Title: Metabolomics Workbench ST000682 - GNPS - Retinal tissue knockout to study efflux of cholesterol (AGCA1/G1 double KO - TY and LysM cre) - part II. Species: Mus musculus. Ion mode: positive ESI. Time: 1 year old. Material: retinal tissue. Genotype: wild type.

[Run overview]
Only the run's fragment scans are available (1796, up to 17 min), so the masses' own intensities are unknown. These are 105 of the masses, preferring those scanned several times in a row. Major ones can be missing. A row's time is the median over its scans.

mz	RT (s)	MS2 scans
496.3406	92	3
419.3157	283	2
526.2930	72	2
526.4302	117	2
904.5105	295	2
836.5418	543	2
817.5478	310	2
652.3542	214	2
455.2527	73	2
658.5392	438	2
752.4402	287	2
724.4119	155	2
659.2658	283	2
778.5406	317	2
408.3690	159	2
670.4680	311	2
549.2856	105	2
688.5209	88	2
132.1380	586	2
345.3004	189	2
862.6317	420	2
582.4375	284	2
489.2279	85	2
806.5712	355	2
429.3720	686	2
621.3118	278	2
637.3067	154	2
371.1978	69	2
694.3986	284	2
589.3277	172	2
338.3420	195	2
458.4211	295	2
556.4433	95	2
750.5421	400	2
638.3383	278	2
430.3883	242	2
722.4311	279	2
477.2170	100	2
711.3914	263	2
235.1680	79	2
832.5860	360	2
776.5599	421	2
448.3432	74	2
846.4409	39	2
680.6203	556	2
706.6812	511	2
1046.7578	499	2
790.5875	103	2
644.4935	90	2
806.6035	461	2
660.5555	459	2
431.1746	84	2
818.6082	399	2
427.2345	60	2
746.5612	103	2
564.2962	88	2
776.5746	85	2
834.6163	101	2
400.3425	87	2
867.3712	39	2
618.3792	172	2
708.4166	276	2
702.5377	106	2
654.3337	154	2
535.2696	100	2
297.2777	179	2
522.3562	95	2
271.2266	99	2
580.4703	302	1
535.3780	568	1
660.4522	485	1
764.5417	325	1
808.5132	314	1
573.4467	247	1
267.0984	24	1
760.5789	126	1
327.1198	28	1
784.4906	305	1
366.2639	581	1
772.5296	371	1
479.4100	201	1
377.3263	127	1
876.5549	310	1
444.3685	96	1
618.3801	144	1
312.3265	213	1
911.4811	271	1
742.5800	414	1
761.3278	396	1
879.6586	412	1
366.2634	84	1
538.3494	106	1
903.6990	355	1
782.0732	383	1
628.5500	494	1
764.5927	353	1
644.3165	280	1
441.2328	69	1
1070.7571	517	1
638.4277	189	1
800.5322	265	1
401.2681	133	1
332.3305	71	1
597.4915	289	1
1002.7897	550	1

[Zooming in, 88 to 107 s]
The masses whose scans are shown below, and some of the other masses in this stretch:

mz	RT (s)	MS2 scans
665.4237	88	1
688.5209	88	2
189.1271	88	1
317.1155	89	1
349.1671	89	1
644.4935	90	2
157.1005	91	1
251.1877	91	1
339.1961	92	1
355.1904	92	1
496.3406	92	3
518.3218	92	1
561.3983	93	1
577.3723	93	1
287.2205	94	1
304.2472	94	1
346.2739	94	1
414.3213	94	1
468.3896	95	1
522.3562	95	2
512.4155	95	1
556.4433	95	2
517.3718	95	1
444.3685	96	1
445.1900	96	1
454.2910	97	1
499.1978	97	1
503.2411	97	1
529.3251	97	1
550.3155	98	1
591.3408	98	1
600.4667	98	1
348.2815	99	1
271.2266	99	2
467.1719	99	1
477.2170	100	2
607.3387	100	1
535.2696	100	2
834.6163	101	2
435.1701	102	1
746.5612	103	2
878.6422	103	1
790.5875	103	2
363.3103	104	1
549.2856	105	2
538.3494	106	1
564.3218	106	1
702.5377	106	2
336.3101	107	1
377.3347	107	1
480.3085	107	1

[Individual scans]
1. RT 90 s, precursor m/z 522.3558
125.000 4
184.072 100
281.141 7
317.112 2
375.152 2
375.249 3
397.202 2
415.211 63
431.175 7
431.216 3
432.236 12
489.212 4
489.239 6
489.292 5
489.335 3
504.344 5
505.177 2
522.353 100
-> The ion is C26H53NO7P+. Confidence 0.99. Likely class: Glycerophospholipids.

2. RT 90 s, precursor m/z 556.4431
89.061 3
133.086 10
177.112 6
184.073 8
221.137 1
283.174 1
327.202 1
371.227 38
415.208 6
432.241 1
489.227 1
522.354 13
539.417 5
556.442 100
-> Assigned product ions: 371.227 C16H35O9+, 177.112 C8H17O4+, 133.086 C6H13O3+. [M+NH4]+ of C28H58O9; a weak lead is Octaethylene glycol monododecyl ether, CCCCCCCCCCCCOCCOCCOCCOCCOCCOCCOCCOCCO or something close to it. Confidence 0.69. Likely class: Organooxygen compounds.

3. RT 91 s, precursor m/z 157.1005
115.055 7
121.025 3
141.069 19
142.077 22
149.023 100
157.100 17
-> Ion formula probably C12H13+. May be an in-source fragment. Some main peaks are unassigned, so the spectrum may be mixed.

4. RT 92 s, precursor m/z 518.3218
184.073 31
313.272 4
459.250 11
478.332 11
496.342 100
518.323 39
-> Assigned product ions: 478.332 C24H49NO6P+, 459.250 C21H41NaO7P+. The ion is C24H50NNaO7P+. Some main peaks are unassigned, so the spectrum may be mixed.

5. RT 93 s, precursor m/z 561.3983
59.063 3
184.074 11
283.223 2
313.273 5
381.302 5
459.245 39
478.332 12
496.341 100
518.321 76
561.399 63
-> Appears at about the same time as scan 2, and together they fit one molecule, C28H58O9, as [M+NH4]+ there and [M+Na]+ here. The ion is then C28H58NaO9+.

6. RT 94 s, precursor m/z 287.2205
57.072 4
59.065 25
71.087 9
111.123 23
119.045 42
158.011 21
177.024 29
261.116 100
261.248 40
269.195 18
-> Ion formula probably C16H31O4+. This scan alone may not settle the call. Some main peaks are unassigned, so the spectrum may be mixed.

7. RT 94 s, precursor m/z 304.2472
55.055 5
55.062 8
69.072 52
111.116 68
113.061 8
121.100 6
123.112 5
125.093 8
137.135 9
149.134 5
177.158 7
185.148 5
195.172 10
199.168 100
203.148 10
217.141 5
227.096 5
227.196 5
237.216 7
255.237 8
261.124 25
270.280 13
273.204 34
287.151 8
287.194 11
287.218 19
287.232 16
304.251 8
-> Ion formula probably C16H34NO4+. This scan alone may not settle the call.

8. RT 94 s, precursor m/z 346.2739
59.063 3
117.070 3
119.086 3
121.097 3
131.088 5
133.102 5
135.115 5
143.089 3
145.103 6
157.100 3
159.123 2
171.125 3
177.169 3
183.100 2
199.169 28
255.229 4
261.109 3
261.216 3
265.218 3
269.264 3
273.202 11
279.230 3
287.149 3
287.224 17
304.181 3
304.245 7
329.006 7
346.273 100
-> Peaks explained: 199.169 C12H23O2+, 133.102 C10H13+. The ion is C22H36NO2+.

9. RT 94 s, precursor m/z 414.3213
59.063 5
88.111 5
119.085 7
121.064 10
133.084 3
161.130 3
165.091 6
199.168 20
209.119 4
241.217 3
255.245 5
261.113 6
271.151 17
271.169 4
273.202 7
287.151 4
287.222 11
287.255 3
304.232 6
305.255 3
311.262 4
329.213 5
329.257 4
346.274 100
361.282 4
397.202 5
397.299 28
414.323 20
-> Peaks explained: 346.274 C22H36NO2+, 287.222 C16H31O4+, 199.168 C12H23O2+, 121.064 C8H9O+. Ion formula probably C23H44NO5+. Confidence 0.56.

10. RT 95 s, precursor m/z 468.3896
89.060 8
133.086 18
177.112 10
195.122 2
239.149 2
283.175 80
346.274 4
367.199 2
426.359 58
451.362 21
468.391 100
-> Likely formula C24H50O7 ([M+NH4]+, ion C24H54NO7+). Confidence 0.94. Likely class: Organooxygen compounds.
Chance of each structure for C24H50O7 [M+NH4]+:
Hexaethylene glycol monododecyl ether, CCCCCCCCCCCCOCCOCCOCCOCCOCCOCCO, p=0.45
CCCCCCCCCCC(C)OCCOCCOCCOCCOCCOCCO (in silico), p=0.04
CCCCCCCC(CCCC)OCCOCCOCCOCCOCCOCCO, p=0.03
none of these, p=0.48

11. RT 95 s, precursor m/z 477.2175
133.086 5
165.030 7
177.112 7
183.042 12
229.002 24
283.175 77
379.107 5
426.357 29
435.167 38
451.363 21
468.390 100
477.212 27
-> Ion formula probably C22H39O7P2+. This scan alone may not settle the call.

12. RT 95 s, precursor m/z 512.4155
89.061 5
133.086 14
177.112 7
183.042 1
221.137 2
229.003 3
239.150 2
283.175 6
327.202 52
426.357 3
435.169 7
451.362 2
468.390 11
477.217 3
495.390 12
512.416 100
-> Fragment formulas: 327.202 C14H31O8+, 133.086 C6H13O3+. Likely formula C26H54O8 ([M+NH4]+, ion C26H58NO8+). Confidence 0.95. Likely class: Organooxygen compounds.
Chance of each structure for C26H54O8 [M+NH4]+:
Dodecylheptaglycol, CCCCCCCCCCCCOCCOCCOCCOCCOCCOCCOCCO, p=0.18
CCCCCCCCCCC(C)OCCOCCOCCOCCOCCOCCOCCO (in silico), p=0.07
CCCCCCCC(CCCC)OCCOCCOCCOCCOCCOCCOCCO, p=0.06
none of these, p=0.69

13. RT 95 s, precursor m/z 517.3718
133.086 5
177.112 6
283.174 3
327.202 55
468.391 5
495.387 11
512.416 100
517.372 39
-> Elutes with scan 12, and the two masses fit one molecule, C26H54O8, as [M+NH4]+ there and [M+Na]+ here. That would make the ion C26H54NaO8+.

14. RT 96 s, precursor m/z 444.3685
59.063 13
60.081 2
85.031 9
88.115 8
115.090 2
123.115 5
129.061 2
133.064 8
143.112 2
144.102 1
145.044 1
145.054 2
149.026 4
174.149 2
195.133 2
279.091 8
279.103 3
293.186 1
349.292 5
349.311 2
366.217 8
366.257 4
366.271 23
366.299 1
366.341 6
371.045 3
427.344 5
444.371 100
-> Ion formula probably C25H50NO5+. Another ion of the same compound would help confirm this.

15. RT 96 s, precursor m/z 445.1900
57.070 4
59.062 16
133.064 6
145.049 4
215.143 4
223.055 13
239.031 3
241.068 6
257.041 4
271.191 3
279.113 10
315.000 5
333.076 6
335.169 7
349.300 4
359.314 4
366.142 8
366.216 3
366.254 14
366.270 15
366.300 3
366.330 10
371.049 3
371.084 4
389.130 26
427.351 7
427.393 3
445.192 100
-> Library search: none. Formula: undetermined. By mass alone: 57.070 C4H9+.

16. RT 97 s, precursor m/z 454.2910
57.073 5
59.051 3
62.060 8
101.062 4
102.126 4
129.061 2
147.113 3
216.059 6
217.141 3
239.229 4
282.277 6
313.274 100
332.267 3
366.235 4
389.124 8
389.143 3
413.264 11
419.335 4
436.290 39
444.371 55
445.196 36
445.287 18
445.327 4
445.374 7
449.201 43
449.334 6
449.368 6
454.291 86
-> Assigned product ions: 413.264 C19H42O7P+, 313.274 C19H37O3+, 62.060 C2H8NO+. lysophosphatidylethanolamine; LPE 16:0; C21H44NO7P; [M+H]+.

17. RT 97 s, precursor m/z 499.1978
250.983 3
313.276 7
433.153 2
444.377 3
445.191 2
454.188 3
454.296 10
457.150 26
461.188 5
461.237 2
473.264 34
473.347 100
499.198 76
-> Ion formula probably C27H31O9+. May be an in-source fragment. Some main peaks are unassigned, so the spectrum may be mixed.

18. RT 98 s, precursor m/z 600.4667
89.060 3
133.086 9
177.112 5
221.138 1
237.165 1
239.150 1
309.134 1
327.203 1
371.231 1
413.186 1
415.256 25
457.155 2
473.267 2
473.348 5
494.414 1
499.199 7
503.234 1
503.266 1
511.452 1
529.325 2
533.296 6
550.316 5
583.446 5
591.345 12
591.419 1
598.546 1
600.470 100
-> Fragments: 415.256 C18H39O10+, 237.165 C18H21+, 221.138 C10H21O5+, 177.112 C8H17O4+, 133.086 C6H13O3+, 89.060 C4H9O2+. [M+NH4]+ of C30H62O10; a weak lead is Polidocanol, CCCCCCCCCCCCOCCOCCOCCOCCOCCOCCOCCOCCOCCO or something close to it. Confidence 0.56.

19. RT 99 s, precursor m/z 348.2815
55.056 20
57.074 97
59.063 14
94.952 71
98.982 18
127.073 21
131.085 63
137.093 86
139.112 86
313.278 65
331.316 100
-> Ion formula probably C22H36NO2+. The selected precursor is its M+2 isotope peak.

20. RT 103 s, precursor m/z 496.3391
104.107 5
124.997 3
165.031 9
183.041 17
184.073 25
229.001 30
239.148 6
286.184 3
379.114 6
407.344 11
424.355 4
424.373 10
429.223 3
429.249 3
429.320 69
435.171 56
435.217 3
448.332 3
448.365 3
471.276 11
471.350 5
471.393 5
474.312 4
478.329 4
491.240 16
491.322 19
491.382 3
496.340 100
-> Assigned product ions: 184.073 C5H15NO4P+, 183.041 C5H12O5P+, 165.031 C5H10O4P+, 104.107 C5H14NO+. Fragments are those of a lysophosphatidylcholine. Mass fits LPC 16:0, C24H50NO7P, as [M+H]+.

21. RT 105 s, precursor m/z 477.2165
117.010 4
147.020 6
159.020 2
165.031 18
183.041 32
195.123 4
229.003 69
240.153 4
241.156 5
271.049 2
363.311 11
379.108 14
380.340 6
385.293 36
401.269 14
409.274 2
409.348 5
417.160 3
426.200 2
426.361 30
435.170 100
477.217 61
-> Ion formula probably C22H39O7P2+. Confidence 0.74.

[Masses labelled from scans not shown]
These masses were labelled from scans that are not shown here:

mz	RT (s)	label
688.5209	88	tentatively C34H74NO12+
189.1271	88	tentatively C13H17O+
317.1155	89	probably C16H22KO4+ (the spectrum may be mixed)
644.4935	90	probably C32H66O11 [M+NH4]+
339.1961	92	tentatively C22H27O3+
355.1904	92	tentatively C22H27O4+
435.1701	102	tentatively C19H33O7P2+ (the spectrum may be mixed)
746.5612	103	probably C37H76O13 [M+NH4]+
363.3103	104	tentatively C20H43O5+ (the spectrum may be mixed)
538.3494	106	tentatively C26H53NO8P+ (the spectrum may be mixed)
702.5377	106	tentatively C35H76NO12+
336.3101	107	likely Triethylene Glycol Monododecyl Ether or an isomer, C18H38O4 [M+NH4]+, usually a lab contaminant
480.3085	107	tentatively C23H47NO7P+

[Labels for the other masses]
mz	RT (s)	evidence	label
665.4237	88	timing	probably [M+K]+ of the molecule that gives 644.4935 (C32H66O11)
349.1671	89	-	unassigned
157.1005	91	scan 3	tentatively C12H13+ (the spectrum may be mixed)
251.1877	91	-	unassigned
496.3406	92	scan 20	LPC 16:0, C24H50NO7P [M+H]+
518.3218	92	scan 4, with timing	probably [M+Na]+ of the molecule that gives 496.3406 (LPC 16:0)
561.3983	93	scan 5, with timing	probably [M+Na]+ of the molecule that gives 556.4433 (tentatively Octaethylene glycol monododecyl ether or an isomer), usually a lab contaminant
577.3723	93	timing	probably [M+K]+ of the molecule that gives 556.4433 (tentatively Octaethylene glycol monododecyl ether or an isomer), usually a lab contaminant
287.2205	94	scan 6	tentatively C16H31O4+ (the spectrum may be mixed)
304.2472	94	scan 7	tentatively C16H34NO4+
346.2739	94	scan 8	probably C22H36NO2+
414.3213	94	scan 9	tentatively C23H44NO5+
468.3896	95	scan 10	probably C24H50O7 [M+NH4]+, in a PEG-type series, so probably a contaminant
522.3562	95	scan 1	C26H53NO7P+
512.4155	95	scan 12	probably C26H54O8 [M+NH4]+, in a PEG-type series, so probably a contaminant
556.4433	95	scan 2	tentatively Octaethylene glycol monododecyl ether or an isomer, C28H58O9 [M+NH4]+, usually a lab contaminant
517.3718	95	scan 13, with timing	probably [M+Na]+ of the molecule that gives 512.4155 (C26H54O8), in a PEG-type series, so probably a contaminant
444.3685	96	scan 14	tentatively C25H50NO5+
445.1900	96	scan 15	unassigned
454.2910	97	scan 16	LPE 16:0, C21H44NO7P [M+H]+
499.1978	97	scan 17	tentatively C27H31O9+ (the spectrum may be mixed)
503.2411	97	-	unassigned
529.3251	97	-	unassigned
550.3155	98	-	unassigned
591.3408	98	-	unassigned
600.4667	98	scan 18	tentatively Polidocanol or an isomer, C30H62O10 [M+NH4]+, usually a lab contaminant
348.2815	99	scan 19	perhaps an isotope peak of C22H36NO2+
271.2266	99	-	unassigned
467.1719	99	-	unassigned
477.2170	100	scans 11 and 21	tentatively C22H39O7P2+
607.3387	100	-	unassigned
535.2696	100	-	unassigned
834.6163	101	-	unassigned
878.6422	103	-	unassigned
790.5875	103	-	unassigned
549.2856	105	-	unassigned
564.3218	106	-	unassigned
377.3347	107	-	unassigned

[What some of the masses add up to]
- At 90 s, 2 masses probably come from one molecule, C32H66O11: 644.4935 [M+NH4]+ and 665.4237 [M+K]+.
- At 92 s, 2 masses probably come from one molecule, LPC 16:0 (C24H50NO7P): 496.3406 [M+H]+ and 518.3218 [M+Na]+.
- At 95 s, 2 masses probably come from one molecule, C26H54O8, in a PEG-type series, so probably a contaminant: 512.4155 [M+NH4]+ and 517.3718 [M+Na]+.
- At 95 s, 3 masses probably come from one molecule, tentatively Octaethylene glycol monododecyl ether or an isomer (C28H58O9), usually a lab contaminant: 556.4433 [M+NH4]+, 561.3983 [M+Na]+ and 577.3723 [M+K]+.